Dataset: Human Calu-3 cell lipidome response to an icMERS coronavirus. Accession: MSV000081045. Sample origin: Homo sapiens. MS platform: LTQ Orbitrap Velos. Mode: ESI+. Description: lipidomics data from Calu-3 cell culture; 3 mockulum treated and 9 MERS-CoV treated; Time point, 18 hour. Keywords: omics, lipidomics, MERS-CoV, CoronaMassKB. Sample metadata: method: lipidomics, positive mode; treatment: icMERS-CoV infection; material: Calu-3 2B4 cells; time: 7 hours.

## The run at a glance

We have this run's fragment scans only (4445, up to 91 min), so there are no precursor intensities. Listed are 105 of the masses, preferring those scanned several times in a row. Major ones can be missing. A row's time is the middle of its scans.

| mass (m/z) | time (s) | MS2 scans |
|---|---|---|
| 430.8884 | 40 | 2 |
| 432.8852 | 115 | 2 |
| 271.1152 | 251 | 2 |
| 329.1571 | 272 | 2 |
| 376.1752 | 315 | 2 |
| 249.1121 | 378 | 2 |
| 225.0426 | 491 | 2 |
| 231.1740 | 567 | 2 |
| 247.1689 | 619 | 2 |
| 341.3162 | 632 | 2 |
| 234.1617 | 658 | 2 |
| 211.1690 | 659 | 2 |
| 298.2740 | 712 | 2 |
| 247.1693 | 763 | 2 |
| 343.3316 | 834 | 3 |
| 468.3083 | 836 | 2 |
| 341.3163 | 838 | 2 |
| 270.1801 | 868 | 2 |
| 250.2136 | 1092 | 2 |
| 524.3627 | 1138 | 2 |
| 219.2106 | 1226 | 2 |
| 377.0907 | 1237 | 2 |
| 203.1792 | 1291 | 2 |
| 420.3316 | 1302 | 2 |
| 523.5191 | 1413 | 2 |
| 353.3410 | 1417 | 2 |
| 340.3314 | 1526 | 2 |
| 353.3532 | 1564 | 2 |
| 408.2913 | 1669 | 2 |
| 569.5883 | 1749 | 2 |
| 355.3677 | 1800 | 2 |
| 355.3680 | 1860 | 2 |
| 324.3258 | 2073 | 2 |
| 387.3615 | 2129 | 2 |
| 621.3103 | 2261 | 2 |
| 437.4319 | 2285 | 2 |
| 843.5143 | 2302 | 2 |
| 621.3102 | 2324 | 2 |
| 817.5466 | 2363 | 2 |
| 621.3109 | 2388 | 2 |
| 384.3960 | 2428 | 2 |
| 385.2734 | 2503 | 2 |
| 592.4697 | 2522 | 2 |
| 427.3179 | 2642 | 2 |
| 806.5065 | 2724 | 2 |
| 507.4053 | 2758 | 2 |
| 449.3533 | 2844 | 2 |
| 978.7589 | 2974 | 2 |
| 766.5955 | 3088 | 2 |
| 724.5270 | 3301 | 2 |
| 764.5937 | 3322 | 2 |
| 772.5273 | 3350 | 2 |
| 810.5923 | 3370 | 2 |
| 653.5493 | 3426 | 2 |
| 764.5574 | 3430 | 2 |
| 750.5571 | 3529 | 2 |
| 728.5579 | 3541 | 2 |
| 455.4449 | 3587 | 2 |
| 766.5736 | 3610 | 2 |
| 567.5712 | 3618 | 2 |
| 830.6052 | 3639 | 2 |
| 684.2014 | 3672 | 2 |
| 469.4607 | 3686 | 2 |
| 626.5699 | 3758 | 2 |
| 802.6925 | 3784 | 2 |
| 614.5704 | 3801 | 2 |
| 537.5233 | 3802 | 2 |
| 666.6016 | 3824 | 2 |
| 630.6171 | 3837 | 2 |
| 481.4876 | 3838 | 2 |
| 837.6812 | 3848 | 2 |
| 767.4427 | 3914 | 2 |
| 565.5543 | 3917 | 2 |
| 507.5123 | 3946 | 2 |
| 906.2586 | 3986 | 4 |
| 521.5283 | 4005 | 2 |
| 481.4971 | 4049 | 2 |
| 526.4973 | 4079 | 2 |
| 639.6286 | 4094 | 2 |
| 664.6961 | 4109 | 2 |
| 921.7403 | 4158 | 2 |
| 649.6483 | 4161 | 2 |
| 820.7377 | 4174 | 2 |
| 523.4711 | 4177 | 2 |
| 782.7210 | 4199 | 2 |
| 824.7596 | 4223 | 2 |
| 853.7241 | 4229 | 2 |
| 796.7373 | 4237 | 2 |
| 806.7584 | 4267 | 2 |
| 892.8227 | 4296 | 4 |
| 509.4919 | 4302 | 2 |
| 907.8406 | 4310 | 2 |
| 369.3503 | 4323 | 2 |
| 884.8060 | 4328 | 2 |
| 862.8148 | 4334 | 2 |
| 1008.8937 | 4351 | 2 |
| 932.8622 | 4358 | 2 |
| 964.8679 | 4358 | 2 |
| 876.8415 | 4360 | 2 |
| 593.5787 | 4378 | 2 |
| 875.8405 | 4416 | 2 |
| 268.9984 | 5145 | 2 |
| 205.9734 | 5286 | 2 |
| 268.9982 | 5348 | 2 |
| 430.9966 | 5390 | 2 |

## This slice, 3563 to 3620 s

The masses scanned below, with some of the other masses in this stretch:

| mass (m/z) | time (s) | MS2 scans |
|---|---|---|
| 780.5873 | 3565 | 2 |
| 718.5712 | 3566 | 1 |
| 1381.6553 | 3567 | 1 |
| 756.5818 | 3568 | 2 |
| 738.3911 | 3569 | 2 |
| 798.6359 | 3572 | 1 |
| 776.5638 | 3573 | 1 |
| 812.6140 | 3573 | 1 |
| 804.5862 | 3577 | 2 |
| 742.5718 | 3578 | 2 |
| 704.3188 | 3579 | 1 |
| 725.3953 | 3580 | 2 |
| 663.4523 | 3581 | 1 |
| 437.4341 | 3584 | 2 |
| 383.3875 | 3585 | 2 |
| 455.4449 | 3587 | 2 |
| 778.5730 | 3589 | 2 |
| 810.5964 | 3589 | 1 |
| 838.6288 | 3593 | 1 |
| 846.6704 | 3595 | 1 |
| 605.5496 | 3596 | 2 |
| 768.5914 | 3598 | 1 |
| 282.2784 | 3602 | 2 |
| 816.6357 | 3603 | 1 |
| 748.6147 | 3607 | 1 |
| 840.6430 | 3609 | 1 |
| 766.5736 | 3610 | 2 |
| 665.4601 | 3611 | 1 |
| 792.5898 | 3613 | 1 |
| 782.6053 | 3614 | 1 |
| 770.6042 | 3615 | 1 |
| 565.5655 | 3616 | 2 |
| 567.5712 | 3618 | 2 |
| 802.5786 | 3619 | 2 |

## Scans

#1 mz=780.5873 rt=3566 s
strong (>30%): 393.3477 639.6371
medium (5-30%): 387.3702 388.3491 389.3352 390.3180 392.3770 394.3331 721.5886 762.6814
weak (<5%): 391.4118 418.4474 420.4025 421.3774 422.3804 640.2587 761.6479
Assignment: The ion is C45H83NO7P+. This scan alone may not settle the call.

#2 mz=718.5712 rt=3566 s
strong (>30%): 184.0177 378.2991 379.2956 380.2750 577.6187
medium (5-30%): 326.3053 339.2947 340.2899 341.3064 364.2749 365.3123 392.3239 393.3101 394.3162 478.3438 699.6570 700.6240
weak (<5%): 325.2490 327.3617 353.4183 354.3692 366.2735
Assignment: Ion formula probably C40H81NO7P+. This scan alone may not settle the call.

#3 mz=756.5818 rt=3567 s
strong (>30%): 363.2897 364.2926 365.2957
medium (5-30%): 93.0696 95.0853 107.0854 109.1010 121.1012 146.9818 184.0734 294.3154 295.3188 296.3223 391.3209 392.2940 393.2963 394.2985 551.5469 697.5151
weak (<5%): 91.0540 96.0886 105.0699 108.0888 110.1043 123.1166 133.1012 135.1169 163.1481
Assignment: Fragments with one fitting formula: 121.1012 C9H13+, 109.1010 C8H13+, 107.0854 C8H11+, 95.0853 C7H11+, 93.0696 C7H9+. No confident formula. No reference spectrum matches.

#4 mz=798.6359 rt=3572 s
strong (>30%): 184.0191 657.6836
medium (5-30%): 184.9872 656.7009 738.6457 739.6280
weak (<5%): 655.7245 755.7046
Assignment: Ion formula probably C46H89NO7P+. Much of the strong signal is not assigned to this ion.

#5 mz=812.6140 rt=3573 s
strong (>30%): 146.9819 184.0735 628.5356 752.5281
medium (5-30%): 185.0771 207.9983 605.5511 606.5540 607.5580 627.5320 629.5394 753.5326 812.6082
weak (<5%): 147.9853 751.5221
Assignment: Likely formula C46H86NO8P ([M+H]+, ion C46H87NO8P+). (p = 0.97). Likely class: Glycerophospholipids.
Assigned peaks:
- 812.6082 precursor
- 627.5320 C41H71O4+
- 605.5511 C39H73O4+
- 184.0735 C5H15NO4P+

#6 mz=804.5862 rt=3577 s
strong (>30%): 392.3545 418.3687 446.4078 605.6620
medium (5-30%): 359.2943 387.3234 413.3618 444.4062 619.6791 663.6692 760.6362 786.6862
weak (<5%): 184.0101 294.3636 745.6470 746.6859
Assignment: Ion formula probably C47H83NO7P+. This scan alone may not settle the call.

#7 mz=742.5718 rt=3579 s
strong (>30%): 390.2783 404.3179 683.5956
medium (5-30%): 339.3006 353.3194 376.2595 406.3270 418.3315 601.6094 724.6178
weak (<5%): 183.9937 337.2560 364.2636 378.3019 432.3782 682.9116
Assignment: Ion formula probably C42H81NO7P+. This scan alone may not settle the call.

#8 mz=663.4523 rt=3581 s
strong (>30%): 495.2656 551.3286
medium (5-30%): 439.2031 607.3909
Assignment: Likely Tris(2,4-di-tert-butylphenyl)phosphate, CC(C)(C)c1ccc(OP(=O)(Oc2ccc(C(C)(C)C)cc2C(C)(C)C)Oc2ccc(C(C)(C)C)cc2C(C)(C)C)c(C(C)(C)C)c1 or a close isomer (C42H63O4P, [M+H]+). (p = 0.75). Likely class: Organic phosphoric acids and derivatives.
Assigned peaks:
- 607.3909 C38H56O4P+ loss of C4H8
- 551.3286 C34H48O4P+
- 495.2656 C30H40O4P+
- 439.2031 C26H32O4P+
Chance of each structure for C42H63O4P [M+H]+:
- Tris(2,4-di-tert-butylphenyl)phosphate, CC(C)(C)c1ccc(OP(=O)(Oc2ccc(C(C)(C)C)cc2C(C)(C)C)Oc2ccc(C(C)(C)C)cc2C(C)(C)C)c(C(C)(C)C)c1, p=0.40
- tris(3,5-ditert-butylphenyl) phosphate, CC(C)(C)c1cc(OP(=O)(Oc2cc(C(C)(C)C)cc(C(C)(C)C)c2)Oc2cc(C(C)(C)C)cc(C(C)(C)C)c2)cc(C(C)(C)C)c1, p=0.04
- something else, p=0.56

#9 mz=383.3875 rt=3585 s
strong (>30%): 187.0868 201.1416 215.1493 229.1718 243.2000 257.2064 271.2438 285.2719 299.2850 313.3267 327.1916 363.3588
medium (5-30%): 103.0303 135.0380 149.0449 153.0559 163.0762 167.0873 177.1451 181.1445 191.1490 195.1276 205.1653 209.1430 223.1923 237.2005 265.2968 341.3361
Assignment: Ion formula probably C25H51O2+. This scan alone may not settle the call. Much of the strong signal is not assigned to this ion.

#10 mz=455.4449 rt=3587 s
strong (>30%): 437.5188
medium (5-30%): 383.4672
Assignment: Ion formula probably C29H59O3+. This scan alone may not settle the call. Much of the strong signal is not assigned to this ion.

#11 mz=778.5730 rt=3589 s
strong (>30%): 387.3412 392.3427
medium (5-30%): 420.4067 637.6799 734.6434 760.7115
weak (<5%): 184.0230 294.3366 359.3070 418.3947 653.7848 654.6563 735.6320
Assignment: The ion is C45H81NO7P+. (p = 0.98) Likely class: Glycerophospholipids. This scan alone may not settle the call.

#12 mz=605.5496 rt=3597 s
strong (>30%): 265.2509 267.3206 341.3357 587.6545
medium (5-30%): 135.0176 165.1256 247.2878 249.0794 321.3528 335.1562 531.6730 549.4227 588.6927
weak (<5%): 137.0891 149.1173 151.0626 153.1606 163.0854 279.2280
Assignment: Ion formula probably C39H73O4+. This scan alone may not settle the call.

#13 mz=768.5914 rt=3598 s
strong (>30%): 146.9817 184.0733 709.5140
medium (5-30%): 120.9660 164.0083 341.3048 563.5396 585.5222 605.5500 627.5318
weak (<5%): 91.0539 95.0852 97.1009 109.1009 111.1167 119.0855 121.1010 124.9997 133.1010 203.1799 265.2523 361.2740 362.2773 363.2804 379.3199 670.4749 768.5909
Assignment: A weak lead: PC 36:2, C44H84NO8P, [M+H-H2O]+. This scan alone may not settle the call. (p = 0.60).
Assigned peaks:
- 768.5909 precursor
- 709.5140 C41H74O7P+ loss of C3H9N
- 627.5318 C41H71O4+
- 605.5500 C39H73O4+
- 585.5222 C39H69O3+
- 563.5396 C37H71O3+
- 379.3199 C24H43O3+
- 341.3048 C21H41O3+
- 184.0733 C5H15NO4P+
- 97.1009 C7H13+
- 95.0852 C7H11+

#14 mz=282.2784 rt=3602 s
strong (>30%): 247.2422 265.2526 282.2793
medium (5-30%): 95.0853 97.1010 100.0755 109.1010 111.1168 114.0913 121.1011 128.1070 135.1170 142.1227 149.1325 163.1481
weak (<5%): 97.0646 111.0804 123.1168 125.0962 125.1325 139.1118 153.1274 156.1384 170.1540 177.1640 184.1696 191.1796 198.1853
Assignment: A weak lead: FA 18:1 amide, C18H35NO, [M+H]+. (p = 0.61).
Assigned peaks:
- 282.2793 precursor
- 265.2526 C18H33O+ loss of NH3
- 247.2422 C18H31+ loss of H2O + NH3
- 198.1853 C12H24NO+ loss of C6H12
- 184.1696 C11H22NO+ loss of C7H14
- 170.1540 C10H20NO+
- 156.1384 C9H18NO+
- 153.1274 C10H17O+
- 149.1325 C11H17+
- 142.1227 C8H16NO+
- 139.1118 C9H15O+
- 135.1170 C10H15+
- 128.1070 C7H14NO+
- 125.1325 C9H17+
- 125.0962 C8H13O+
- 123.1168 C9H15+
- 121.1011 C9H13+
- 114.0913 C6H12NO+
- 111.1168 C8H15+
- 111.0804 C7H11O+
- 109.1010 C8H13+
- 100.0755 C5H10NO+
- 97.1010 C7H13+
- 97.0646 C6H9O+
- 95.0853 C7H11+

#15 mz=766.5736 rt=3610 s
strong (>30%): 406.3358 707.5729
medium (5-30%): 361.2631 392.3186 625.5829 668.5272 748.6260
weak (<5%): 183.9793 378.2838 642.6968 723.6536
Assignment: The ion is C44H81NO7P+. (p = 0.98). Likely class: Glycerophospholipids. This scan alone may not settle the call.
Assigned peaks:
- 707.5729 C43H80O5P+ loss of CHNO2

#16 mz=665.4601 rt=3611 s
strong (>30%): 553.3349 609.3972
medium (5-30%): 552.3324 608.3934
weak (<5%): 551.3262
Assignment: Mass differences fit C4H8 to 609.3972. Tentative formulas, best first: C38H65O9+ 0.49. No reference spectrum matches.

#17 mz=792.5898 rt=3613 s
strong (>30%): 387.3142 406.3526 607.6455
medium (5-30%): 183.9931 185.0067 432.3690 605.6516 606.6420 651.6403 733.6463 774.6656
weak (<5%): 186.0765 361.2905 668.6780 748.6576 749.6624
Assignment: Ion formula probably C46H83NO7P+. This scan alone may not settle the call.

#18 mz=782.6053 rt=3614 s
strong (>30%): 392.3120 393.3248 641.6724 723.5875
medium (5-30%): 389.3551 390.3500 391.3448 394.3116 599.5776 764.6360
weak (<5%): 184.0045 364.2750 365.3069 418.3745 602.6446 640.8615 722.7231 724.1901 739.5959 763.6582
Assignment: Ion formula probably C45H85NO7P+.

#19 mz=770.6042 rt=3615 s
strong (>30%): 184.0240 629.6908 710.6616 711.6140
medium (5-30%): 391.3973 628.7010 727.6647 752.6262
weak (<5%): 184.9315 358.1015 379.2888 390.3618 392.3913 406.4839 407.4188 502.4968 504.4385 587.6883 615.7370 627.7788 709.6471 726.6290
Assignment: Ion formula probably C44H85NO7P+.

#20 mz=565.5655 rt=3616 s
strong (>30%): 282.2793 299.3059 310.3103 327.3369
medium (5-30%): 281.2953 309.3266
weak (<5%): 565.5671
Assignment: Likely N-[2-(hexadecanoylamino)ethyl]octadecanamide, CCCCCCCCCCCCCCCCCC(=O)NCCNC(=O)CCCCCCCCCCCCCCC or a close isomer (C36H72N2O2, [M+H]+). (p = 0.73). Likely class: Fatty Acyls.
Assigned peaks:
- 565.5671 precursor
- 327.3369 C20H43N2O+
- 310.3103 C20H40NO+
- 309.3266 C20H41N2+
- 299.3059 C18H39N2O+
- 282.2793 C18H36NO+
- 281.2953 C18H37N2+

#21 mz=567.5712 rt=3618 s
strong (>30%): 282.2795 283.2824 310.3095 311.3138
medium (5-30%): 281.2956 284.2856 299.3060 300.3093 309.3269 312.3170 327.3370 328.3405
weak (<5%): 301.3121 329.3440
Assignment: The ion is C36H73N2O2+. What was isolated is the M+2 isotope of that ion.

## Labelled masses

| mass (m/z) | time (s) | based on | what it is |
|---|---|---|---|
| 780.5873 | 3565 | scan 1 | probably C45H83NO7P+ |
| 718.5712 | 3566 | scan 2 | tentatively C40H81NO7P+ |
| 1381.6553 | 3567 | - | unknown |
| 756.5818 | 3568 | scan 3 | unknown |
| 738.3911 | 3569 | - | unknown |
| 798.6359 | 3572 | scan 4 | tentatively C46H89NO7P+ (the spectrum may be mixed) |
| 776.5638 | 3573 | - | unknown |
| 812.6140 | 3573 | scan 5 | probably C46H86NO8P [M+H]+ |
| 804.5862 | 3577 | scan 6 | tentatively C47H83NO7P+ |
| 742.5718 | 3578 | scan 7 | tentatively C42H81NO7P+ |
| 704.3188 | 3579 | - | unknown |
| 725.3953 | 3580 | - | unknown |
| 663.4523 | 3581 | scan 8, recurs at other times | likely Tris(2,4-di-tert-butylphenyl)phosphate or an isomer, C42H63O4P [M+H]+, usually a lab contaminant (perhaps background, or a peak's tail) |
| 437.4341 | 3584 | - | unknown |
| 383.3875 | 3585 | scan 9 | tentatively C25H51O2+ (the spectrum may be mixed) |
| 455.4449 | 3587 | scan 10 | tentatively C29H59O3+ (the spectrum may be mixed) |
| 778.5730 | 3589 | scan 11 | probably C45H81NO7P+ |
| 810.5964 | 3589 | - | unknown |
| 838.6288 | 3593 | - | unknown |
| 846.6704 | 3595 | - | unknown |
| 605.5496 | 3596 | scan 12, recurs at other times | tentatively C39H73O4+ (perhaps background, or a peak's tail) |
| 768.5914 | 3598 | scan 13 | tentatively PC 36:2, C44H84NO8P [M+H-H2O]+ |
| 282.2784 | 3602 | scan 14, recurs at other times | tentatively FA 18:1 amide, C18H35NO [M+H]+, usually a lab contaminant (perhaps background, or a peak's tail) |
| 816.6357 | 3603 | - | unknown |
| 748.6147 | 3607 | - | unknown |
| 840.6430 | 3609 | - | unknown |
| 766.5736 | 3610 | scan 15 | probably C44H81NO7P+ |
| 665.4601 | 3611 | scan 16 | unknown |
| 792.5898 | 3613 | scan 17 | tentatively C46H83NO7P+ |
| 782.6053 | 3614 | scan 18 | tentatively C45H85NO7P+ |
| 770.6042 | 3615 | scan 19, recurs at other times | tentatively C44H85NO7P+ (perhaps background, or a peak's tail) |
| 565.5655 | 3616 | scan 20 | likely N-[2-(hexadecanoylamino)ethyl]octadecanamide or an isomer, C36H72N2O2 [M+H]+, usually a lab contaminant |
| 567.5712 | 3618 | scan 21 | perhaps an isotope peak of C36H73N2O2+ |
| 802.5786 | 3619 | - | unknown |